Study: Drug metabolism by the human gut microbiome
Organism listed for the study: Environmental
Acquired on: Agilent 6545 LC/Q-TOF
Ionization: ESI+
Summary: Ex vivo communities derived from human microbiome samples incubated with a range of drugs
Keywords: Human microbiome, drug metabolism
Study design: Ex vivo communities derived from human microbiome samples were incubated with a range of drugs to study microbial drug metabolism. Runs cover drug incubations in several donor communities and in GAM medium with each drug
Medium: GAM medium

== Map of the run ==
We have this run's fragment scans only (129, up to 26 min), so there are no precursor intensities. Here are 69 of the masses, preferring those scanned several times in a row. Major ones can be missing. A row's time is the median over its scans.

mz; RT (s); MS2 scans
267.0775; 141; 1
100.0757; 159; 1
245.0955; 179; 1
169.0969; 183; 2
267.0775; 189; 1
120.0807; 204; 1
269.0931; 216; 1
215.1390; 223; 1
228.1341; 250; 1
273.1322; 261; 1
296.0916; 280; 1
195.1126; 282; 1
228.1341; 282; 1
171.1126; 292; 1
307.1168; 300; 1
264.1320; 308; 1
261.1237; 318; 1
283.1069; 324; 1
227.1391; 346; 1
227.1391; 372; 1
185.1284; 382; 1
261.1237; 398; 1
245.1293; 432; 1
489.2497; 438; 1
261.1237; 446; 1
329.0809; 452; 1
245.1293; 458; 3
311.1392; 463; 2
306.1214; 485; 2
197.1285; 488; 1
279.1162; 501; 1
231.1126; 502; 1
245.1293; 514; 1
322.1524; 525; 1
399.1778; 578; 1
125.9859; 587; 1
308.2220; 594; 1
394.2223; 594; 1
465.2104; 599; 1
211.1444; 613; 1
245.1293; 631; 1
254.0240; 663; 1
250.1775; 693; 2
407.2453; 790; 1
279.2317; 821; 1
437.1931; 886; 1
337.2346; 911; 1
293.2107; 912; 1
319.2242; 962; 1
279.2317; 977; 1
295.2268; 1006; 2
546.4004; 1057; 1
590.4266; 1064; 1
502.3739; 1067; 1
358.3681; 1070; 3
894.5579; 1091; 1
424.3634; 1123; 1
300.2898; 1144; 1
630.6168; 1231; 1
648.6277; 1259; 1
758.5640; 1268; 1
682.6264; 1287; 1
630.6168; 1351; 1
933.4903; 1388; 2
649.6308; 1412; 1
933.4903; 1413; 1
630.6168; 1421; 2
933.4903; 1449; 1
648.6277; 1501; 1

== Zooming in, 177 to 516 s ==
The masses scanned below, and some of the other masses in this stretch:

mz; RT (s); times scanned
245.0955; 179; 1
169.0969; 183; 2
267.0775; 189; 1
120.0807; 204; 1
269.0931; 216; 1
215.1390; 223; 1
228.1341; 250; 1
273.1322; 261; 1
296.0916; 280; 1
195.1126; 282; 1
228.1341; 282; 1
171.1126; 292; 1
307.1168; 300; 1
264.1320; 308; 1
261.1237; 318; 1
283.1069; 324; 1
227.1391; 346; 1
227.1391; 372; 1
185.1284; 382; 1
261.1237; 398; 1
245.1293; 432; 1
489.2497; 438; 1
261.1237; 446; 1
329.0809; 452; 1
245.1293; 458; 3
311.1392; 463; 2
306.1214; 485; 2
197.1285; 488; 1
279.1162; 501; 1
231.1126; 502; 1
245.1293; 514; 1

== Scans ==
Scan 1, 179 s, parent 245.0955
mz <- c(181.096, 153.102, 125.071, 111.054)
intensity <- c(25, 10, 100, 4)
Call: Likely formula C10H16N2O3S ([M+H]+, ion C10H17N2O3S+). (p = 0.99).
Possible structures for C10H16N2O3S [M+H]+ (probability): Cyclo(L-Pro-OMet), C[S+]([O-])CCC1NC(=O)C2CCCN2C1=O: 0.14; other: 0.86
Annotated peaks: 125.071 = C6H9N2O+; 153.102 = C8H13N2O+; 181.096 = C9H13N2O2+

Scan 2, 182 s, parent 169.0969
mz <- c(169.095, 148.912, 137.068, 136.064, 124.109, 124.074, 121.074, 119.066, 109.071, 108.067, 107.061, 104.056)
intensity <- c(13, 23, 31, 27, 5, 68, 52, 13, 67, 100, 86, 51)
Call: Best ion formula, uncertain: C8H13N2O2+. This scan alone may not settle the call.

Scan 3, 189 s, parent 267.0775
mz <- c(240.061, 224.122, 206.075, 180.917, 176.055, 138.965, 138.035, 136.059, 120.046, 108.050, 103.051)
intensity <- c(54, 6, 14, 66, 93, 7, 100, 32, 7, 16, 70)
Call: Likely formula C10H16N2O3S ([M+Na]+, ion C10H16N2NaO3S+). This ion alone may not settle the call. (p = 0.92).
Annotated peaks: 120.046 = C4H10NOS+; 138.035 = C5H9NNaS+

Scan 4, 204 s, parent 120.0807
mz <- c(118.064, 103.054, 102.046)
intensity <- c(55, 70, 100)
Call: Best ion formula, uncertain: C8H10N+. (p = 0.82).
Annotated peaks: 103.054 = C8H7+

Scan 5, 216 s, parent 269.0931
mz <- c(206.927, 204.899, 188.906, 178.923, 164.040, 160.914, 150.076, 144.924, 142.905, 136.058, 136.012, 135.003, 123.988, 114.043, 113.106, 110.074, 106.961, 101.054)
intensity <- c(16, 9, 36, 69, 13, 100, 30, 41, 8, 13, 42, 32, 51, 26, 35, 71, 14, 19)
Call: Ion formula C10H18N2NaO3S+; adduct and structure open. This ion alone may not settle the call. Some main peaks are unassigned, so the spectrum may be mixed.

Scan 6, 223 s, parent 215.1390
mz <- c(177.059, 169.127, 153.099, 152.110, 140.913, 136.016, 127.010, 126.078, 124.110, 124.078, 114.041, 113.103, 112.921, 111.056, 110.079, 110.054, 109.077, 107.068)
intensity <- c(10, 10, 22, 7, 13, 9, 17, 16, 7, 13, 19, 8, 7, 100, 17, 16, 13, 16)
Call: Likely formula C10H18N2O3 ([M+H]+, ion C10H19N2O3+). (p = 0.86).
Annotated peaks: 109.077 = C6H9N2+; 111.056 = C5H7N2O+

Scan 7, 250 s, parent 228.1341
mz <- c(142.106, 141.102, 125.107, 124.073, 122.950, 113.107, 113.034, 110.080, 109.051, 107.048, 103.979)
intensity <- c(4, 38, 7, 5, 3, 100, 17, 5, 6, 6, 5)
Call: Likely formula C10H17N3O3 ([M+H]+, ion C10H18N3O3+). (p = 0.74).
Possible structures for C10H17N3O3 [M+H]+ (probability): CC(C)CC1NC(=O)C(CC(N)=O)NC1=O: 0.10; Cordycedipeptide A, CCC(C)C1NC(=O)C(CC(N)=O)NC1=O: 0.08; other: 0.82
Annotated peaks: 107.048 = C7H7O+; 113.034 = C4H5N2O2+; 113.107 = C6H13N2+; 125.107 = C7H13N2+; 141.102 = C7H13N2O+

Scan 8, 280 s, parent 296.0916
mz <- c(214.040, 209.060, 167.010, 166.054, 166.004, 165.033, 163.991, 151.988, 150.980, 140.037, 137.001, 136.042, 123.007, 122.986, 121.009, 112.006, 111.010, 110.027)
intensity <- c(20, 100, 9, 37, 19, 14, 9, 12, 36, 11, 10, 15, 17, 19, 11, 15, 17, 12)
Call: Ranked ion formulas (unconfirmed): C9H18N3O6S+, score 0.10.

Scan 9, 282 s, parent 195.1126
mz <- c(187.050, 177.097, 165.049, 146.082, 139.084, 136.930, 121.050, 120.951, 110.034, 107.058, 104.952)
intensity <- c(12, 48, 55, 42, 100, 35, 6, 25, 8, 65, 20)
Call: Best ion formula, uncertain: C10H15N2O2+. Some main peaks are unassigned, so the spectrum may be mixed.

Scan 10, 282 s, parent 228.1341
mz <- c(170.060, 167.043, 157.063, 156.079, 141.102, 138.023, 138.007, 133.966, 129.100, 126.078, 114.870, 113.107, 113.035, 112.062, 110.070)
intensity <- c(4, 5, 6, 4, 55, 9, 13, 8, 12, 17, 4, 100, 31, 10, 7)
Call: Likely formula C10H17N3O3 ([M+H]+, ion C10H18N3O3+). (p = 0.72). Likely class: Carboxylic acids and derivatives.
Possible structures for C10H17N3O3 [M+H]+ (probability): CC(C)CC1NC(=O)C(CC(N)=O)NC1=O: 0.09; Cordycedipeptide A, CCC(C)C1NC(=O)C(CC(N)=O)NC1=O: 0.08; other: 0.83
Annotated peaks: 110.070 = C5H8N3+; 113.035 = C4H5N2O2+; 113.107 = C6H13N2+; 141.102 = C7H13N2O+

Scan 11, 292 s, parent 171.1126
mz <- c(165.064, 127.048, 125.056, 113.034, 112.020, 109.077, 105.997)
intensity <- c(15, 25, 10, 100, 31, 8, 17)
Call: Likely formula C8H14N2O2 ([M+H]+, ion C8H15N2O2+). (p = 0.89).
Annotated peaks: 109.077 = C6H9N2+; 113.034 = C4H5N2O2+

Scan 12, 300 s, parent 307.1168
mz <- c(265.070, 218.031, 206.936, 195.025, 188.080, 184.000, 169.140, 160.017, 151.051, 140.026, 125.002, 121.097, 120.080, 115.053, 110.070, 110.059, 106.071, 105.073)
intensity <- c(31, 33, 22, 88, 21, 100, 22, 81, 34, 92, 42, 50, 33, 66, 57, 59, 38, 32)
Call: Best ion formula, uncertain: C15H16N4NaO2+. (p = 0.78). Likely class: Carboxylic acids and derivatives. This ion alone may not settle the call.
Annotated peaks: 110.059 = C6H8NO+; 110.070 = C5H8N3+; 120.080 = C8H10N+; 265.070 = C12H10N4NaO2+

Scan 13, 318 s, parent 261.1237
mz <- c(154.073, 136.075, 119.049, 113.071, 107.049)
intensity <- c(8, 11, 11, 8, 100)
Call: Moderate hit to cyclo(tyrosyl-prolyl), O=C1NC(Cc2ccc(O)cc2)C(=O)N2CCCC12; C14H16N2O3 as [M+H]+. The formula is firmer than the structure.
Annotated peaks: 107.049 = C7H7O+; 113.071 = C5H9N2O+; 119.049 = C8H7O+; 136.075 = C8H10NO+

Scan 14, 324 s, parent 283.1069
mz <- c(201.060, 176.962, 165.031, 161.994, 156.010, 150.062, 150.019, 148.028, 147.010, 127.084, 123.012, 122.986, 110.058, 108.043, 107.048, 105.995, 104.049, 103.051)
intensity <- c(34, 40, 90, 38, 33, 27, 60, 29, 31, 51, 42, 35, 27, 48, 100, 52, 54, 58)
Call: Best ion formula, uncertain: C14H16N2NaO3+. This ion alone may not settle the call.

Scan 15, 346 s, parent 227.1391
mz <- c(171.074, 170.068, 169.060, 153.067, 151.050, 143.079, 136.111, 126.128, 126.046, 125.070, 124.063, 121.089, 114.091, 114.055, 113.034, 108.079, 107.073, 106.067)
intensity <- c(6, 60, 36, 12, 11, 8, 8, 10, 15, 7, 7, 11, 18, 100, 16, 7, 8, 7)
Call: Likely formula C11H18N2O3 ([M+H]+, ion C11H19N2O3+). (p = 0.84).
Possible structures for C11H18N2O3 [M+H]+ (probability): cyclo(L-Leu-L-4-Hyp), CC(C)CC1NC(=O)C2CC(O)CN2C1=O: 0.09; CC(C)CC1NC(=O)C2C(O)CCN2C1=O: 0.05; other: 0.86
Annotated peaks: 108.079 = C7H10N+; 113.034 = C4H5N2O2+; 114.055 = C5H8NO2+; 114.091 = C6H12NO+; 125.070 = C6H9N2O+; 126.128 = C8H16N+; 136.111 = C9H14N+; 153.067 = C7H9N2O2+; 169.060 = C7H9N2O3+

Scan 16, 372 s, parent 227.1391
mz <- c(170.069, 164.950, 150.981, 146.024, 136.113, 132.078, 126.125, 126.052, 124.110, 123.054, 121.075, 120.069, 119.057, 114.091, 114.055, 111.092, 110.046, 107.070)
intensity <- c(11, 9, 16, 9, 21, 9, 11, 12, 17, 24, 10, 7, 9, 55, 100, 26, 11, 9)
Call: Likely formula C11H18N2O3 ([M+H]+, ion C11H19N2O3+). (p = 0.82).
Possible structures for C11H18N2O3 [M+H]+ (probability): cyclo(L-Leu-L-4-Hyp), CC(C)CC1NC(=O)C2CC(O)CN2C1=O: 0.08; CC(C)CC1NC(=O)C2C(O)CCN2C1=O: 0.05; other: 0.87
Annotated peaks: 107.070 = C4H11O3+; 111.092 = C6H11N2+; 114.055 = C5H8NO2+; 114.091 = C6H12NO+; 121.075 = C7H9N2+; 123.054 = C6H7N2O+; 136.113 = C9H14N+

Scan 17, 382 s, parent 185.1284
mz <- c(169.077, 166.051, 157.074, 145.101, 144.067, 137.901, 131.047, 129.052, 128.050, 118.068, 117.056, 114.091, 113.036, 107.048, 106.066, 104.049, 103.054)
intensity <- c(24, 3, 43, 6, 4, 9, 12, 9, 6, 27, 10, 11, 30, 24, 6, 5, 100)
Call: Likely formula C9H16N2O2 ([M+H]+, ion C9H17N2O2+). (p = 0.86).
Annotated peaks: 103.054 = C8H7+; 104.049 = C7H6N+; 107.048 = C7H7O+; 114.091 = C6H12NO+

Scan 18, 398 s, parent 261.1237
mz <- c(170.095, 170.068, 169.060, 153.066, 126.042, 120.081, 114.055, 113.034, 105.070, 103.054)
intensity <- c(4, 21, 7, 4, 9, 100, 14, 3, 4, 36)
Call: Formula C14H16N2O3, ion [M+H]+. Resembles cyclo(Phe-4-Hyp) (O=C1NC(Cc2ccccc2)C(=O)N2CC(O)CC12) but not peak for peak; possibly an isomer.
Annotated peaks: 103.054 = C8H7+; 105.070 = C8H9+; 113.034 = C4H5N2O2+; 114.055 = C5H8NO2+; 120.081 = C8H10N+; 153.066 = C7H9N2O2+; 169.060 = C7H9N2O3+

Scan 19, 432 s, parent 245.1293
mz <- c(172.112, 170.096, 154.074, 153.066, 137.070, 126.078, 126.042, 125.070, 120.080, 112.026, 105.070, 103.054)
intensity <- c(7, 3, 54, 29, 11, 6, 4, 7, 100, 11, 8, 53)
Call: Ion formula C14H17N2O2+; adduct and structure open. (p = 1.00). Likely class: Carboxylic acids and derivatives.
Annotated peaks: 103.054 = C8H7+; 105.070 = C8H9+; 120.080 = C8H10N+; 125.070 = C6H9N2O+; 137.070 = C7H9N2O+; 153.066 = C7H9N2O2+; 172.112 = C12H14N+

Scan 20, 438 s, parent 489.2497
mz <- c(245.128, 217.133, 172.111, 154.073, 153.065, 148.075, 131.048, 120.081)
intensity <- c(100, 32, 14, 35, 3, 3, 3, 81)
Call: Ion formula C28H33N4O4+; adduct and structure open. (p = 1.00).
Annotated peaks: 120.081 = C8H10N+; 172.111 = C12H14N+; 217.133 = C13H17N2O+; 245.128 = C14H17N2O2+

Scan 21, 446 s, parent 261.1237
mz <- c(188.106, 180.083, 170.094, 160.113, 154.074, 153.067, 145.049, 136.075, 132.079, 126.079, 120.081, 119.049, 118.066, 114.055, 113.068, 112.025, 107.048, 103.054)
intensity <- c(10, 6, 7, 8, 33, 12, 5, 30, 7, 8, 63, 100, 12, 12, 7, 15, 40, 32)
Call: Likely cyclo(tyrosyl-prolyl), O=C1NC(Cc2ccc(O)cc2)C(=O)N2CCCC12 or a close isomer (C14H16N2O3, [M+H]+). (p = 0.75).
Possible structures for C14H16N2O3 [M+H]+ (probability): cyclo(tyrosyl-prolyl), O=C1NC(Cc2ccc(O)cc2)C(=O)N2CCCC12: 0.48; cyclo(-L-Phe-D-6-Hyp), O=C1C(Cc2ccccc2)N=C(O)C2(O)CCCN12: 0.14; O=C1NC2CCCN(C2=O)C1Cc1ccc(O)cc1: 0.04; cyclo(Phe-4-Hyp), O=C1C(Cc2ccccc2)N=C(O)C2CC(O)CN12: 0.04; other: 0.30
Annotated peaks: 103.054 = C8H7+; 107.048 = C7H7O+; 114.055 = C5H8NO2+; 119.049 = C8H7O+; 120.081 = C8H10N+; 136.075 = C8H10NO+; 188.106 = C12H14NO+

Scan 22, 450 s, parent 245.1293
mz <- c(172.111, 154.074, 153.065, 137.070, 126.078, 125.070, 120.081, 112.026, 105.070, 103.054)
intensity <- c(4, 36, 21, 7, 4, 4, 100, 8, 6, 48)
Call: Ion formula C14H17N2O2+; adduct and structure open. (p = 1.00).
Annotated peaks: 103.054 = C8H7+; 105.070 = C8H9+; 120.081 = C8H10N+; 125.070 = C6H9N2O+; 137.070 = C7H9N2O+; 153.065 = C7H9N2O2+; 172.111 = C12H14N+

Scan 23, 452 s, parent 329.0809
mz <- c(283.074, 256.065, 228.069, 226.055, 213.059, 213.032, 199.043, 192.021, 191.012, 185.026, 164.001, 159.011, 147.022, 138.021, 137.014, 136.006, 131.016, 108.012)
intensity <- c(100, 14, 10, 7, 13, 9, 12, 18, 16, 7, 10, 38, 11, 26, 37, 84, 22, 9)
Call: Neutral losses: CH2O2 to 283.074. Ranked ion formulas (unconfirmed): C13H17N2O6S+, score 0.61. The first would be C13H16N2O6S as [M+H]+. If C13H17N2O6S+: peaks explained: 283.074 C12H15N2O4S+, 256.065 C11H14NO4S+, 228.069 C10H14NO3S+, 213.059 C10H13O3S+, 213.032 C8H9N2O3S+, 199.043 C9H11O3S+, 191.012 C5H7N2O4S+, 185.026 C8H9O3S+, 164.001 C4H6NO4S+, 159.011 C6H7O3S+, 138.021 C3H8NO3S+, 136.006 C3H6NO3S+, 131.016 C5H7O2S+, 108.012 C2H6NO2S+.

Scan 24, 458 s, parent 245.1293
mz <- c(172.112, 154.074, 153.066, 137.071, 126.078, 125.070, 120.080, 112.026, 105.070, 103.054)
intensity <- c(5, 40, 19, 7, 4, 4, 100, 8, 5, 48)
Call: Ion formula C14H17N2O2+; adduct and structure open. (p = 1.00). Likely class: Carboxylic acids and derivatives.
Annotated peaks: 103.054 = C8H7+; 105.070 = C8H9+; 120.080 = C8H10N+; 125.070 = C6H9N2O+; 137.071 = C7H9N2O+; 153.066 = C7H9N2O2+; 172.112 = C12H14N+

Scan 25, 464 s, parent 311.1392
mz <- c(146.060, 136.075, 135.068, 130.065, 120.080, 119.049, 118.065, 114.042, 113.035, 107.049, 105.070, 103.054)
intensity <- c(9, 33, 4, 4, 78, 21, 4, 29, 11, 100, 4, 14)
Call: Likely cyclo(L-Tyr-Phe), O=C1NC(Cc2ccc(O)cc2)C(=O)NC1Cc1ccccc1 or a close isomer (C18H18N2O3, [M+H]+). (p = 0.75).
Annotated peaks: 103.054 = C8H7+; 105.070 = C8H9+; 107.049 = C7H7O+; 113.035 = C4H5N2O2+; 119.049 = C8H7O+; 120.080 = C8H10N+; 130.065 = C9H8N+; 136.075 = C8H10NO+; 146.060 = C9H8NO+

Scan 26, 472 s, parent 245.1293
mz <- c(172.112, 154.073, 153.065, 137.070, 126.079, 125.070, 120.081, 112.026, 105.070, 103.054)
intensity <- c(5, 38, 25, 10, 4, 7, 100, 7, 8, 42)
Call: Ion formula C14H17N2O2+; adduct and structure open. (p = 1.00). Likely class: Carboxylic acids and derivatives.
Annotated peaks: 103.054 = C8H7+; 105.070 = C8H9+; 120.081 = C8H10N+; 125.070 = C6H9N2O+; 137.070 = C7H9N2O+; 153.065 = C7H9N2O2+; 172.112 = C12H14N+

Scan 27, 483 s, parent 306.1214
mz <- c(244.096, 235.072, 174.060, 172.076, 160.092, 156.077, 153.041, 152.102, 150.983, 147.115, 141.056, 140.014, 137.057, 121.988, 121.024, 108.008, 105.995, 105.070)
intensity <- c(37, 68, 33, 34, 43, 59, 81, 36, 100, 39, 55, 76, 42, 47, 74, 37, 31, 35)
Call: Fragments with one fitting formula: 105.070 C8H9+.

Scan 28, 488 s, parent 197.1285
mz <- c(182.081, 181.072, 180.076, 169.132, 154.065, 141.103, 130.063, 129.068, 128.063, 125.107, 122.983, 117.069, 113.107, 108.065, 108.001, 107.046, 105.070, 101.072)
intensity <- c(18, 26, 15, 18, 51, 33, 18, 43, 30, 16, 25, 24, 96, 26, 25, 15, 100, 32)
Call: Best ion formula, uncertain: C10H17N2O2+.

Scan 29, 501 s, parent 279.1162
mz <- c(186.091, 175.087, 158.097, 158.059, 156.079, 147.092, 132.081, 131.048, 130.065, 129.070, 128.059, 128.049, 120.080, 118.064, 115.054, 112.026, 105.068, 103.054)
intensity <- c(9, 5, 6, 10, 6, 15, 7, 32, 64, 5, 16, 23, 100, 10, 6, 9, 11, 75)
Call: Likely formula C14H18N2O2S ([M+H]+, ion C14H19N2O2S+). (p = 0.93).
Possible structures for C14H18N2O2S [M+H]+ (probability): 3-benzyl-6-(2-methylsulfanylethyl)piperazine-2,5-dione, CSCCC1NC(=O)C(Cc2ccccc2)NC1=O (in silico): 0.21; other: 0.79
Annotated peaks: 103.054 = C8H7+; 105.068 = C8H9+; 115.054 = C9H7+; 118.064 = C8H8N+; 120.080 = C8H10N+; 128.049 = C9H6N+; 129.070 = C10H9+; 130.065 = C9H8N+; 131.048 = C9H7O+; 132.081 = C9H10N+; 147.092 = C9H11N2+; 156.079 = C11H10N+; 158.059 = C10H8NO+; 158.097 = C11H12N+; 175.087 = C10H11N2O+; 186.091 = C12H12NO+

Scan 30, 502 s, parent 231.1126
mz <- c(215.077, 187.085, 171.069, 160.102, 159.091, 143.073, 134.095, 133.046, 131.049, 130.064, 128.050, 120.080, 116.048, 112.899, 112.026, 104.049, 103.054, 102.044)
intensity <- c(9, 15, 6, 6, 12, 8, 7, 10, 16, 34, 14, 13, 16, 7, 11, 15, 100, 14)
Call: Likely formula C13H14N2O2 ([M+H]+, ion C13H15N2O2+). (p = 0.90).
Annotated peaks: 103.054 = C8H7+; 104.049 = C7H6N+; 116.048 = C8H6N+; 120.080 = C8H10N+; 128.050 = C9H6N+; 130.064 = C9H8N+; 131.049 = C9H7O+; 134.095 = C9H12N+; 159.091 = C10H11N2+; 187.085 = C11H11N2O+

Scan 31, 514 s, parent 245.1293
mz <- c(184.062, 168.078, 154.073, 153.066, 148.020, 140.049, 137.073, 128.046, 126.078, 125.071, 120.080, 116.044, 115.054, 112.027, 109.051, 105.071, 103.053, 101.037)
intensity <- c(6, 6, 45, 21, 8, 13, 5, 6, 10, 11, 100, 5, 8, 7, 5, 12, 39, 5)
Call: Tentatively cyclo(L-Phe-D-Pro), O=C1NC(Cc2ccccc2)C(=O)N2CCCC12 or a related isomer (C14H16N2O2, [M+H]+). (p = 0.60). Likely class: Carboxylic acids and derivatives.
Annotated peaks: 101.037 = C8H5+; 103.053 = C8H7+; 105.071 = C8H9+; 115.054 = C9H7+; 120.080 = C8H10N+; 125.071 = C6H9N2O+; 140.049 = C10H6N+; 153.066 = C7H9N2O2+

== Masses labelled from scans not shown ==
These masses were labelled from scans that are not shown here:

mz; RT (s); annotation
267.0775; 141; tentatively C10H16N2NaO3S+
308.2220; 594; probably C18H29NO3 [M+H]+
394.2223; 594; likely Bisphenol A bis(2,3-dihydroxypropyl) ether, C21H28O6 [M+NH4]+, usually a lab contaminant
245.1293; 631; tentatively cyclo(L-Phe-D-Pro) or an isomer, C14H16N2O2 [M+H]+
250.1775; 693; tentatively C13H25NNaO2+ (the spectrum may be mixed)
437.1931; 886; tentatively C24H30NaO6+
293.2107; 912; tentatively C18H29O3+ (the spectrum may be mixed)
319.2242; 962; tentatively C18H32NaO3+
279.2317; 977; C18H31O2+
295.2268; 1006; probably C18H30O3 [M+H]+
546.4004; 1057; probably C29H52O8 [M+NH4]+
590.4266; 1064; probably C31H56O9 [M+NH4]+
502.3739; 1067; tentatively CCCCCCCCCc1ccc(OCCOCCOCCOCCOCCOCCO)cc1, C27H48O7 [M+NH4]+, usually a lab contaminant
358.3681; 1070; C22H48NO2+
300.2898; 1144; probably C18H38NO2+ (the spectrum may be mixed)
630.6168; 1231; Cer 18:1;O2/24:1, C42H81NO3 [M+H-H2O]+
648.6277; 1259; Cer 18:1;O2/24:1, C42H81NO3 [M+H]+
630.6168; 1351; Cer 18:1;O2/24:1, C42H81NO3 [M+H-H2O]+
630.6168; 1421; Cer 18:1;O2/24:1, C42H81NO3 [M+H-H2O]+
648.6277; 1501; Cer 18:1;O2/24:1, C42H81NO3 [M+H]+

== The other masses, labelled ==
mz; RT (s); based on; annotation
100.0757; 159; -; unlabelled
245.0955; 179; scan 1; probably C10H16N2O3S [M+H]+
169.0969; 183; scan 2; tentatively C8H13N2O2+
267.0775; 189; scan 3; probably C10H16N2O3S [M+Na]+
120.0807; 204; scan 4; tentatively C8H10N+
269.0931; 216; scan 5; probably C10H18N2NaO3S+ (the spectrum may be mixed)
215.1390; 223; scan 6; probably C10H18N2O3 [M+H]+
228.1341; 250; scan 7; probably C10H17N3O3 [M+H]+
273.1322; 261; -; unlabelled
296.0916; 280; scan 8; unlabelled
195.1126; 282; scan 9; tentatively C10H15N2O2+ (the spectrum may be mixed)
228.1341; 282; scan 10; probably C10H17N3O3 [M+H]+
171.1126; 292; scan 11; probably C8H14N2O2 [M+H]+
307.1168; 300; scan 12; tentatively C15H16N4NaO2+
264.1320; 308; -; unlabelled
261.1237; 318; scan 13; tentatively cyclo(tyrosyl-prolyl) or an isomer, C14H16N2O3 [M+H]+
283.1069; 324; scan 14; tentatively C14H16N2NaO3+
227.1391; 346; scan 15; probably C11H18N2O3 [M+H]+
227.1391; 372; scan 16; probably C11H18N2O3 [M+H]+
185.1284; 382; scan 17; probably C9H16N2O2 [M+H]+
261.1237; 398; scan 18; tentatively cyclo(Phe-4-Hyp) or an isomer, C14H16N2O3 [M+H]+
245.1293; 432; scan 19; C14H17N2O2+
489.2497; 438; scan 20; C28H33N4O4+
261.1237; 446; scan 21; likely cyclo(tyrosyl-prolyl) or an isomer, C14H16N2O3 [M+H]+
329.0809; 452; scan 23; unlabelled
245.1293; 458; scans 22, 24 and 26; C14H17N2O2+
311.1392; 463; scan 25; likely cyclo(L-Tyr-Phe) or an isomer, C18H18N2O3 [M+H]+
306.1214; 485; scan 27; unlabelled
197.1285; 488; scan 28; tentatively C10H17N2O2+
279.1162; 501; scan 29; probably C14H18N2O2S [M+H]+
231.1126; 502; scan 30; probably C13H14N2O2 [M+H]+
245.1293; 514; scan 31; tentatively cyclo(L-Phe-D-Pro) or an isomer, C14H16N2O2 [M+H]+
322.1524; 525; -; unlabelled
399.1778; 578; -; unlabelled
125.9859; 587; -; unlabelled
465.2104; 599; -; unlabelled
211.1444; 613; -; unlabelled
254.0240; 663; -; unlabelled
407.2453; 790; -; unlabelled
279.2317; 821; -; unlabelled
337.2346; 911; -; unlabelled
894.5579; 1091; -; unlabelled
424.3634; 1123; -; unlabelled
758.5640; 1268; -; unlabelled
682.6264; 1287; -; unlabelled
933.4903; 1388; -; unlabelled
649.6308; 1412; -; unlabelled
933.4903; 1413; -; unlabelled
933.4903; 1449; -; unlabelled